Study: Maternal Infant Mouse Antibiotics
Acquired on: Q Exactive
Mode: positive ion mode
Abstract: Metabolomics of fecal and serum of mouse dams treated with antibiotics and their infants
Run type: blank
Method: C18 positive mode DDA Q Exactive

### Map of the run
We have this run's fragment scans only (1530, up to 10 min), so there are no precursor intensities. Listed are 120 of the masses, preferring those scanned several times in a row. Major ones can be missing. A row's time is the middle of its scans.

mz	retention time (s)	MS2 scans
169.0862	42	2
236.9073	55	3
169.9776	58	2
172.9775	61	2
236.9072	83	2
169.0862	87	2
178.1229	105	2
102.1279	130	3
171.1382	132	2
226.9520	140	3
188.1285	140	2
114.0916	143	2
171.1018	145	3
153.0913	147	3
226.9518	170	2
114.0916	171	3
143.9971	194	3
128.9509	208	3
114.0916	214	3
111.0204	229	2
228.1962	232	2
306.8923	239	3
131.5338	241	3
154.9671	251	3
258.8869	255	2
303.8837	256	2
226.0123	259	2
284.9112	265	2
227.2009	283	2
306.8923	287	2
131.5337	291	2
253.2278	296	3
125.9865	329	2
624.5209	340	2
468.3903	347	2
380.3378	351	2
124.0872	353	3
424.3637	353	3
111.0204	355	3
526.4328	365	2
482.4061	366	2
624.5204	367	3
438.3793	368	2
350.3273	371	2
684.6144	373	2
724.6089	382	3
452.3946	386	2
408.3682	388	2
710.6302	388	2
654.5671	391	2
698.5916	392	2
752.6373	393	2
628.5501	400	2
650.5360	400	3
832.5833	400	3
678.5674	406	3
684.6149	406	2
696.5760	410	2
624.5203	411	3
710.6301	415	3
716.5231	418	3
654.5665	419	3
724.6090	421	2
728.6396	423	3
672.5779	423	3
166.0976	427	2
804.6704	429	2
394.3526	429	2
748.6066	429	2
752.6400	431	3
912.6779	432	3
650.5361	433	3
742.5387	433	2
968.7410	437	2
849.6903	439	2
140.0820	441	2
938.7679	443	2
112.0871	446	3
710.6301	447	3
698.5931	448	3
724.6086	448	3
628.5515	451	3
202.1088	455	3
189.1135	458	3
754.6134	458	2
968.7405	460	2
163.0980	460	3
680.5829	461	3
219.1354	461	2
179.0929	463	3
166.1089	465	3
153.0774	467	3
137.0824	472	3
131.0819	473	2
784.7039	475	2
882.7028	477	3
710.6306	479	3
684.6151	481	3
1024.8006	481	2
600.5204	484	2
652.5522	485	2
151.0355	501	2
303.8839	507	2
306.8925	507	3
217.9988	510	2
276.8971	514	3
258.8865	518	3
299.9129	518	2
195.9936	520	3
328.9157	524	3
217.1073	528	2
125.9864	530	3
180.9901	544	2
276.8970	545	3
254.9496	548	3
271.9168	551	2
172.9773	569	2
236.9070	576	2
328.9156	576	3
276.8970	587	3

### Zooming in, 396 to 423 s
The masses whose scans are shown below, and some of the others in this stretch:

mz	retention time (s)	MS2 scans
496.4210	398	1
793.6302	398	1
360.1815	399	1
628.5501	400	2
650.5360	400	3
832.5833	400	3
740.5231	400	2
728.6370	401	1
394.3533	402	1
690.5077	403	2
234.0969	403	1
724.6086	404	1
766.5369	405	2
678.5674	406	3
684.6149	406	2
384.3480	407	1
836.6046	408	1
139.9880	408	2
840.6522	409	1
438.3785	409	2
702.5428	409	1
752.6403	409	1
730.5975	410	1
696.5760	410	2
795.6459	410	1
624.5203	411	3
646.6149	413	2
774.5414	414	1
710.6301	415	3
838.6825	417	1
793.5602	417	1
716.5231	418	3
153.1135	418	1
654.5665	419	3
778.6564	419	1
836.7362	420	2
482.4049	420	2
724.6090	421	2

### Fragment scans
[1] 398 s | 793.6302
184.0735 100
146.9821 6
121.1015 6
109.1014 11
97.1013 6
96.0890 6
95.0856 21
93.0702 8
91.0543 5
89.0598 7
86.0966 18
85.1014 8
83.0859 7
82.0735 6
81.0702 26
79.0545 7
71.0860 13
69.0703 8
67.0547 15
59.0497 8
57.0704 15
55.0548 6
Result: Fragments with one fitting formula: 95.0856 C7H11+, 86.0966 C5H12N+, 81.0702 C6H9+, 67.0547 C5H7+, 57.0704 C4H9+. Formula: undetermined. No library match.

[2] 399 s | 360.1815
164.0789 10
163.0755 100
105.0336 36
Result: Assigned product ions: 163.0755 C10H11O2+, 105.0336 C7H5O+. [M+NH4]+ of C20H22O5; best candidate, uncertain: Di(propylene glycol) dibenzoate, CC(COCC(C)OC(=O)c1ccccc1)OC(=O)c1ccccc1. Confidence 0.63.
Possible structures for C20H22O5 [M+NH4]+ (probability):
  Di(propylene glycol) dibenzoate, CC(COCC(C)OC(=O)c1ccccc1)OC(=O)c1ccccc1: 0.63
  2-(2-benzoyloxypropoxy)propyl benzoate, CC(COC(=O)c1ccccc1)OCC(C)OC(=O)c1ccccc1: 0.14
  2-(1-benzoyloxypropan-2-yloxy)propyl benzoate, CC(COC(=O)c1ccccc1)OC(C)COC(=O)c1ccccc1: 0.06
  3-(3-benzoyloxypropoxy)propyl benzoate, O=C(OCCCOCCCOC(=O)c1ccccc1)c1ccccc1: 0.04
  none of these: 0.13

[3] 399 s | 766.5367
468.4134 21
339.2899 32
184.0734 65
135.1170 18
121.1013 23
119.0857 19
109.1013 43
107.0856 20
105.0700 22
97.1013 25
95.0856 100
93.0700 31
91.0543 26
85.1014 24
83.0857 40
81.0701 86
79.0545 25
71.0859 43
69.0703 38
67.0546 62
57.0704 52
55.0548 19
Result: Ion formula probably C43H77NO8P+. A better scan would help confirm this. Confidence 0.73.

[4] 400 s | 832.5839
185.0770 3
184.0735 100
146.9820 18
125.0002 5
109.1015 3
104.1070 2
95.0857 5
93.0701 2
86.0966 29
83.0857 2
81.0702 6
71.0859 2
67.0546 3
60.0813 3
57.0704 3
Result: Fragment formulas: 146.9820 C2H5NaO4P+, 95.0857 C7H11+, 86.0966 C5H12N+, 81.0702 C6H9+. Ion formula probably C46H84NNaO8P+. Confidence 0.81. Likely class: Glycerophospholipids.

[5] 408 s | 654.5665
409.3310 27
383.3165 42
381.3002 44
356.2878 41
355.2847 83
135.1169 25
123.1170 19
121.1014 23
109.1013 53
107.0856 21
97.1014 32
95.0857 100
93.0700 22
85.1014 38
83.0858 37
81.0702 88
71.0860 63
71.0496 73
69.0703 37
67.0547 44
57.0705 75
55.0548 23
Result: Peaks explained: 355.2847 C21H39O4+, 95.0857 C7H11+, 81.0702 C6H9+, 57.0705 C4H9+. Ion formula probably C39H76NO6+.

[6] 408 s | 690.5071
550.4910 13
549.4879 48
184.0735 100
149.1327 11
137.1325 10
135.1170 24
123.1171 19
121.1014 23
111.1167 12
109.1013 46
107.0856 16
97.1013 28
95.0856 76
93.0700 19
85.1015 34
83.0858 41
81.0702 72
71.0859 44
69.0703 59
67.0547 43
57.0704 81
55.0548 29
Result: Fragment formulas: 184.0735 C5H15NO4P+, 57.0704 C4H9+. The ion is C37H73NO8P+. Confidence 1.00.

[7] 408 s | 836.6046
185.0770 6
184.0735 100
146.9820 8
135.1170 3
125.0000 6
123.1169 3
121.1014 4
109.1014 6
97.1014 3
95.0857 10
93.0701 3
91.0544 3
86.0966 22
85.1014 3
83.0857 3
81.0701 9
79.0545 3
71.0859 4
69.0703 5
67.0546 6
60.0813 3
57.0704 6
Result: A weak lead: PC 40:6, C48H84NO8P, [M+H]+. The selected precursor is its M+2 isotope peak. Confidence 0.67.

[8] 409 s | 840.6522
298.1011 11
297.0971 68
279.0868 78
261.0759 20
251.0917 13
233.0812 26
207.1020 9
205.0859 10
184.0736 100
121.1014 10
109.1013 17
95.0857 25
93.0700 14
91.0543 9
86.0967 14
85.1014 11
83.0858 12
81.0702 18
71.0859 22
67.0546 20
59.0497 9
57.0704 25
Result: Assigned ions: 233.0812 C13H13O4+, 184.0736 C5H15NO4P+. [M+H]+ of PC 40:3, C48H90NO8P (rule-based lipid annotation). Only the total of carbons and double bonds is known.

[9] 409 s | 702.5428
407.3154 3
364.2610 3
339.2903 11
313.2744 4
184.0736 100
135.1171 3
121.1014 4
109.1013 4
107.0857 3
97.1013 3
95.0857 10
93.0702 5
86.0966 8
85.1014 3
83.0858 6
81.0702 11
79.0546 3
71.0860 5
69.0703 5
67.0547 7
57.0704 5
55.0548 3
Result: Assigned product ions: 339.2903 C21H39O3+, 184.0736 C5H15NO4P+. The ion is C39H77NO7P+. Confidence 0.97. Likely class: Glycerophospholipids.

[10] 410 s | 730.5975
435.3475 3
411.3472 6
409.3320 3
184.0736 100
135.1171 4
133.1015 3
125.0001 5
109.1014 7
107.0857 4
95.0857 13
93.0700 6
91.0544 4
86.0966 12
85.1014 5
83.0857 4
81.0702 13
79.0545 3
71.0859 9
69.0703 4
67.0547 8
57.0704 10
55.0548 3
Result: Fragments with one fitting formula: 95.0857 C7H11+, 86.0966 C5H12N+, 81.0702 C6H9+, 71.0859 C5H11+, 57.0704 C4H9+. Formula: undetermined. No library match.

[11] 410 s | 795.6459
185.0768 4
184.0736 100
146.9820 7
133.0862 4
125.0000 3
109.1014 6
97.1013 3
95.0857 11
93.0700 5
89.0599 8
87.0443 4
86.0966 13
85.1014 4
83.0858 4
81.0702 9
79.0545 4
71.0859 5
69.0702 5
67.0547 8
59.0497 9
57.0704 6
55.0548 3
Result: Fragments with one fitting formula: 95.0857 C7H11+, 89.0599 C4H9O2+, 86.0966 C5H12N+, 81.0702 C6H9+, 59.0497 C3H7O+. Formula: undetermined. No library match.

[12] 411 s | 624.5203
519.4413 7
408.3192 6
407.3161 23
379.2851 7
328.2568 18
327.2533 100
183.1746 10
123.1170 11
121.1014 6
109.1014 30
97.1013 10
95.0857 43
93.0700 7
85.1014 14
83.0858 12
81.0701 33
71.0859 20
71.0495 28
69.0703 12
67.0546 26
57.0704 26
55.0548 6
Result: Ion formula probably C37H70NO6+.

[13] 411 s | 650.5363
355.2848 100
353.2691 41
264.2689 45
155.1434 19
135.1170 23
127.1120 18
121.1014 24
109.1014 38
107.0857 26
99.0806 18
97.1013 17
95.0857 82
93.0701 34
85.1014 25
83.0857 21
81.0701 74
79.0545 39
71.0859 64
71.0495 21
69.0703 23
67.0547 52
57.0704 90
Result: The ion is C37H73NNaO6+. Another ion of the same compound would help confirm this. Confidence 0.91.

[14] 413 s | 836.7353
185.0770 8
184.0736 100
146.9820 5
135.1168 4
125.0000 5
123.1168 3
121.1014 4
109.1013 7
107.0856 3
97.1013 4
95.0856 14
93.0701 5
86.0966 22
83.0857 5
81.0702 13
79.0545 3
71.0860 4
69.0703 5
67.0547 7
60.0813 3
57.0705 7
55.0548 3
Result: Fragments with one fitting formula: 95.0856 C7H11+, 86.0966 C5H12N+, 81.0702 C6H9+, 67.0547 C5H7+, 57.0705 C4H9+. Formula: undetermined. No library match.

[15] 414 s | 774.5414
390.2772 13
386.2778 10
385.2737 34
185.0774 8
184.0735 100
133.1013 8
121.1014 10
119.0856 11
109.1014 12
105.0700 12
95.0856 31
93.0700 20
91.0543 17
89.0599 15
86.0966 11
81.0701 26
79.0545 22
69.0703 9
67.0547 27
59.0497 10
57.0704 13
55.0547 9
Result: Peaks explained: 184.0735 C5H15NO4P+, 95.0856 C7H11+, 93.0700 C7H9+, 81.0701 C6H9+, 79.0545 C6H7+, 67.0547 C5H7+. Ion formula probably C45H77NO7P+. Confidence 0.80.

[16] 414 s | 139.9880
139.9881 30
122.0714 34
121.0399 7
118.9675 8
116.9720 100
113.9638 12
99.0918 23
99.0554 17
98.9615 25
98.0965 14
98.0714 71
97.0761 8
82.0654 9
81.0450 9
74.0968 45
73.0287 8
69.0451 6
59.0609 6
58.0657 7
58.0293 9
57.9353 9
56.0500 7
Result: Reads as inorganic or metal-containing ion. A better scan would help confirm this. Confidence 0.78.

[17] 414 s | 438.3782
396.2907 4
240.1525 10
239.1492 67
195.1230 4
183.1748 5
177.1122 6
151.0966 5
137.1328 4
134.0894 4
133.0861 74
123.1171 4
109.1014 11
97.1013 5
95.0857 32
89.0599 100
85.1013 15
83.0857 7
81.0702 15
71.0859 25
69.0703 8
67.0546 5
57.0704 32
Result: Ion C23H52NO6+, likely [M+NH4]+ of C23H48O6; structure open. Confidence 0.86.
Possible structures for C23H48O6 [M+NH4]+ (probability):
  2-[2-[2-[2-(2-tridecoxyethoxy)ethoxy]ethoxy]ethoxy]ethanol, CCCCCCCCCCCCCOCCOCCOCCOCCOCCO: 0.13
  CCCCCCCCCCCC(C)OCCOCCOCCOCCOCCO (in silico): 0.08
  CCCCCCCC(CCCCC)OCCOCCOCCOCCOCCO: 0.03
  none of these: 0.76

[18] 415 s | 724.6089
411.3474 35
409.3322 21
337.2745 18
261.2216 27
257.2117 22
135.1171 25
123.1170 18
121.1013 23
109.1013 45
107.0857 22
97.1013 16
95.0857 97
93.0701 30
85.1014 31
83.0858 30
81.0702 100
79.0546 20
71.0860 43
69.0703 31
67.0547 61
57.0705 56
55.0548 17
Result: Fragments: 109.1013 C8H13+, 95.0857 C7H11+, 81.0702 C6H9+, 71.0860 C5H11+, 67.0547 C5H7+, 57.0705 C4H9+. Ion formula probably C43H82NO7+.

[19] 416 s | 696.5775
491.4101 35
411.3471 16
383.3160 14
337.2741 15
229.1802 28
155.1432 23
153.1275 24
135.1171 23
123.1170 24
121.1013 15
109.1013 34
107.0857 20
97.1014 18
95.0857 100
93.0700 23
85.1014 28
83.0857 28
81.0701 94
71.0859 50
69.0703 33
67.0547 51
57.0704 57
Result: Peaks explained: 95.0857 C7H11+, 81.0701 C6H9+, 57.0704 C4H9+. Ion formula probably C41H78NO7+.

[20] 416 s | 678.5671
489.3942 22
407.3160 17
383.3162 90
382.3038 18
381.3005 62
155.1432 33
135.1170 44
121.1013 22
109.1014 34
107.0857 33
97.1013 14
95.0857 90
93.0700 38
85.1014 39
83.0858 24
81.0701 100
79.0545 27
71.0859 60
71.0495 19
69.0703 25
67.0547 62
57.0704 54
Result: Assigned ions: 383.3162 C23H43O4+, 95.0857 C7H11+, 81.0701 C6H9+. Lipid: TG 38:3 (C41H72O6, [M+NH4]+). Sum composition; the individual chains are not resolved.

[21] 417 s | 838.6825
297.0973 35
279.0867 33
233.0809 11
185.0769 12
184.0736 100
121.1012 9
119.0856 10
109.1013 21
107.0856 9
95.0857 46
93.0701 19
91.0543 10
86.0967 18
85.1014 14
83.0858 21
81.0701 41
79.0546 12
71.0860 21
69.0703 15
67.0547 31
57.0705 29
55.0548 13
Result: Fragments with one fitting formula: 95.0857 C7H11+, 81.0701 C6H9+, 71.0860 C5H11+, 67.0547 C5H7+, 57.0705 C4H9+. Formula: undetermined. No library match.

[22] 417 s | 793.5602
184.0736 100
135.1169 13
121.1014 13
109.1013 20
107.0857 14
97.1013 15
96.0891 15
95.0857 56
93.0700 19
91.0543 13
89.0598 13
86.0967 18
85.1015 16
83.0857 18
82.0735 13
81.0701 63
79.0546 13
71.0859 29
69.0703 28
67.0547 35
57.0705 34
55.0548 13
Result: Ion formula probably C45H79NO8P+.

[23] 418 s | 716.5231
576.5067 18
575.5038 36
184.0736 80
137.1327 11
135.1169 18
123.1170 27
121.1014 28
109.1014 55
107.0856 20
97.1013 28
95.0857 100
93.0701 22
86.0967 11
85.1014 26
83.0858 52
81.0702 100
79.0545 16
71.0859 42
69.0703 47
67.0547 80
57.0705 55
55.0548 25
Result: The ion is C39H75NO8P+. Confidence 1.00. Likely class: Glycerophospholipids.

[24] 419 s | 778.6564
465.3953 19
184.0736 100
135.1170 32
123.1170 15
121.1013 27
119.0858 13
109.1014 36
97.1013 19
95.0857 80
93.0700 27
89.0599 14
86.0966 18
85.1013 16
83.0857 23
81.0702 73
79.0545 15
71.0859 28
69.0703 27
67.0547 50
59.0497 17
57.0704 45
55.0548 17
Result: Fragments with one fitting formula: 109.1014 C8H13+, 95.0857 C7H11+, 81.0702 C6H9+, 67.0547 C5H7+, 57.0704 C4H9+. Formula: undetermined. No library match.

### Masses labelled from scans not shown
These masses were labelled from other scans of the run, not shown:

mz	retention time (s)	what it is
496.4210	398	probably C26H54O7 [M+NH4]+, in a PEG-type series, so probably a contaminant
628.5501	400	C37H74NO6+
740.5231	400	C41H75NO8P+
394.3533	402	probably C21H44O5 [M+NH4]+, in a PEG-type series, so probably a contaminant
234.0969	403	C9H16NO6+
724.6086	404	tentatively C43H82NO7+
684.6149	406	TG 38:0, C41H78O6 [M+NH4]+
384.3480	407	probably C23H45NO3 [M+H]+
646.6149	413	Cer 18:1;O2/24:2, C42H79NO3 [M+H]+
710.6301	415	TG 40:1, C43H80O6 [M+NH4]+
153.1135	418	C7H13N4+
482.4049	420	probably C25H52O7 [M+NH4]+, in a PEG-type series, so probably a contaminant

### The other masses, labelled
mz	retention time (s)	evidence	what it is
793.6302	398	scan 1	unassigned
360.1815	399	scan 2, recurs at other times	tentatively Di(propylene glycol) dibenzoate, C20H22O5 [M+NH4]+, usually a lab contaminant (perhaps background, or a peak's tail)
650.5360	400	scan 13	probably C37H73NNaO6+
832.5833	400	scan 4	tentatively C46H84NNaO8P+
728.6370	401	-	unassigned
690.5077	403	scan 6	C37H73NO8P+
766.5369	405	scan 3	tentatively C43H77NO8P+
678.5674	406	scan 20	TG 38:3, C41H72O6 [M+NH4]+
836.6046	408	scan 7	perhaps an isotope peak of C48H85NO8P+
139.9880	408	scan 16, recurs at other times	probably an inorganic or metal-containing ion (perhaps background, or a peak's tail)
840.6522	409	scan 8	PC 40:3, C48H90NO8P [M+H]+
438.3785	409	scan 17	probably C23H48O6 [M+NH4]+, in a PEG-type series, so probably a contaminant
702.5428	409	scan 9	C39H77NO7P+
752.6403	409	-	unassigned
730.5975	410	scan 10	unassigned
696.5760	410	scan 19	tentatively C41H78NO7+
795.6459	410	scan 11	unassigned
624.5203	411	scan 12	tentatively C37H70NO6+
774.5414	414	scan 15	tentatively C45H77NO7P+
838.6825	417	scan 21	unassigned
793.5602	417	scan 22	perhaps an isotope peak of C45H79NO8P+
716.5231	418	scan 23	C39H75NO8P+
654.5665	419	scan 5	tentatively C39H76NO6+
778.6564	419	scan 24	unassigned
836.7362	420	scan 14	unassigned
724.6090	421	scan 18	tentatively C43H82NO7+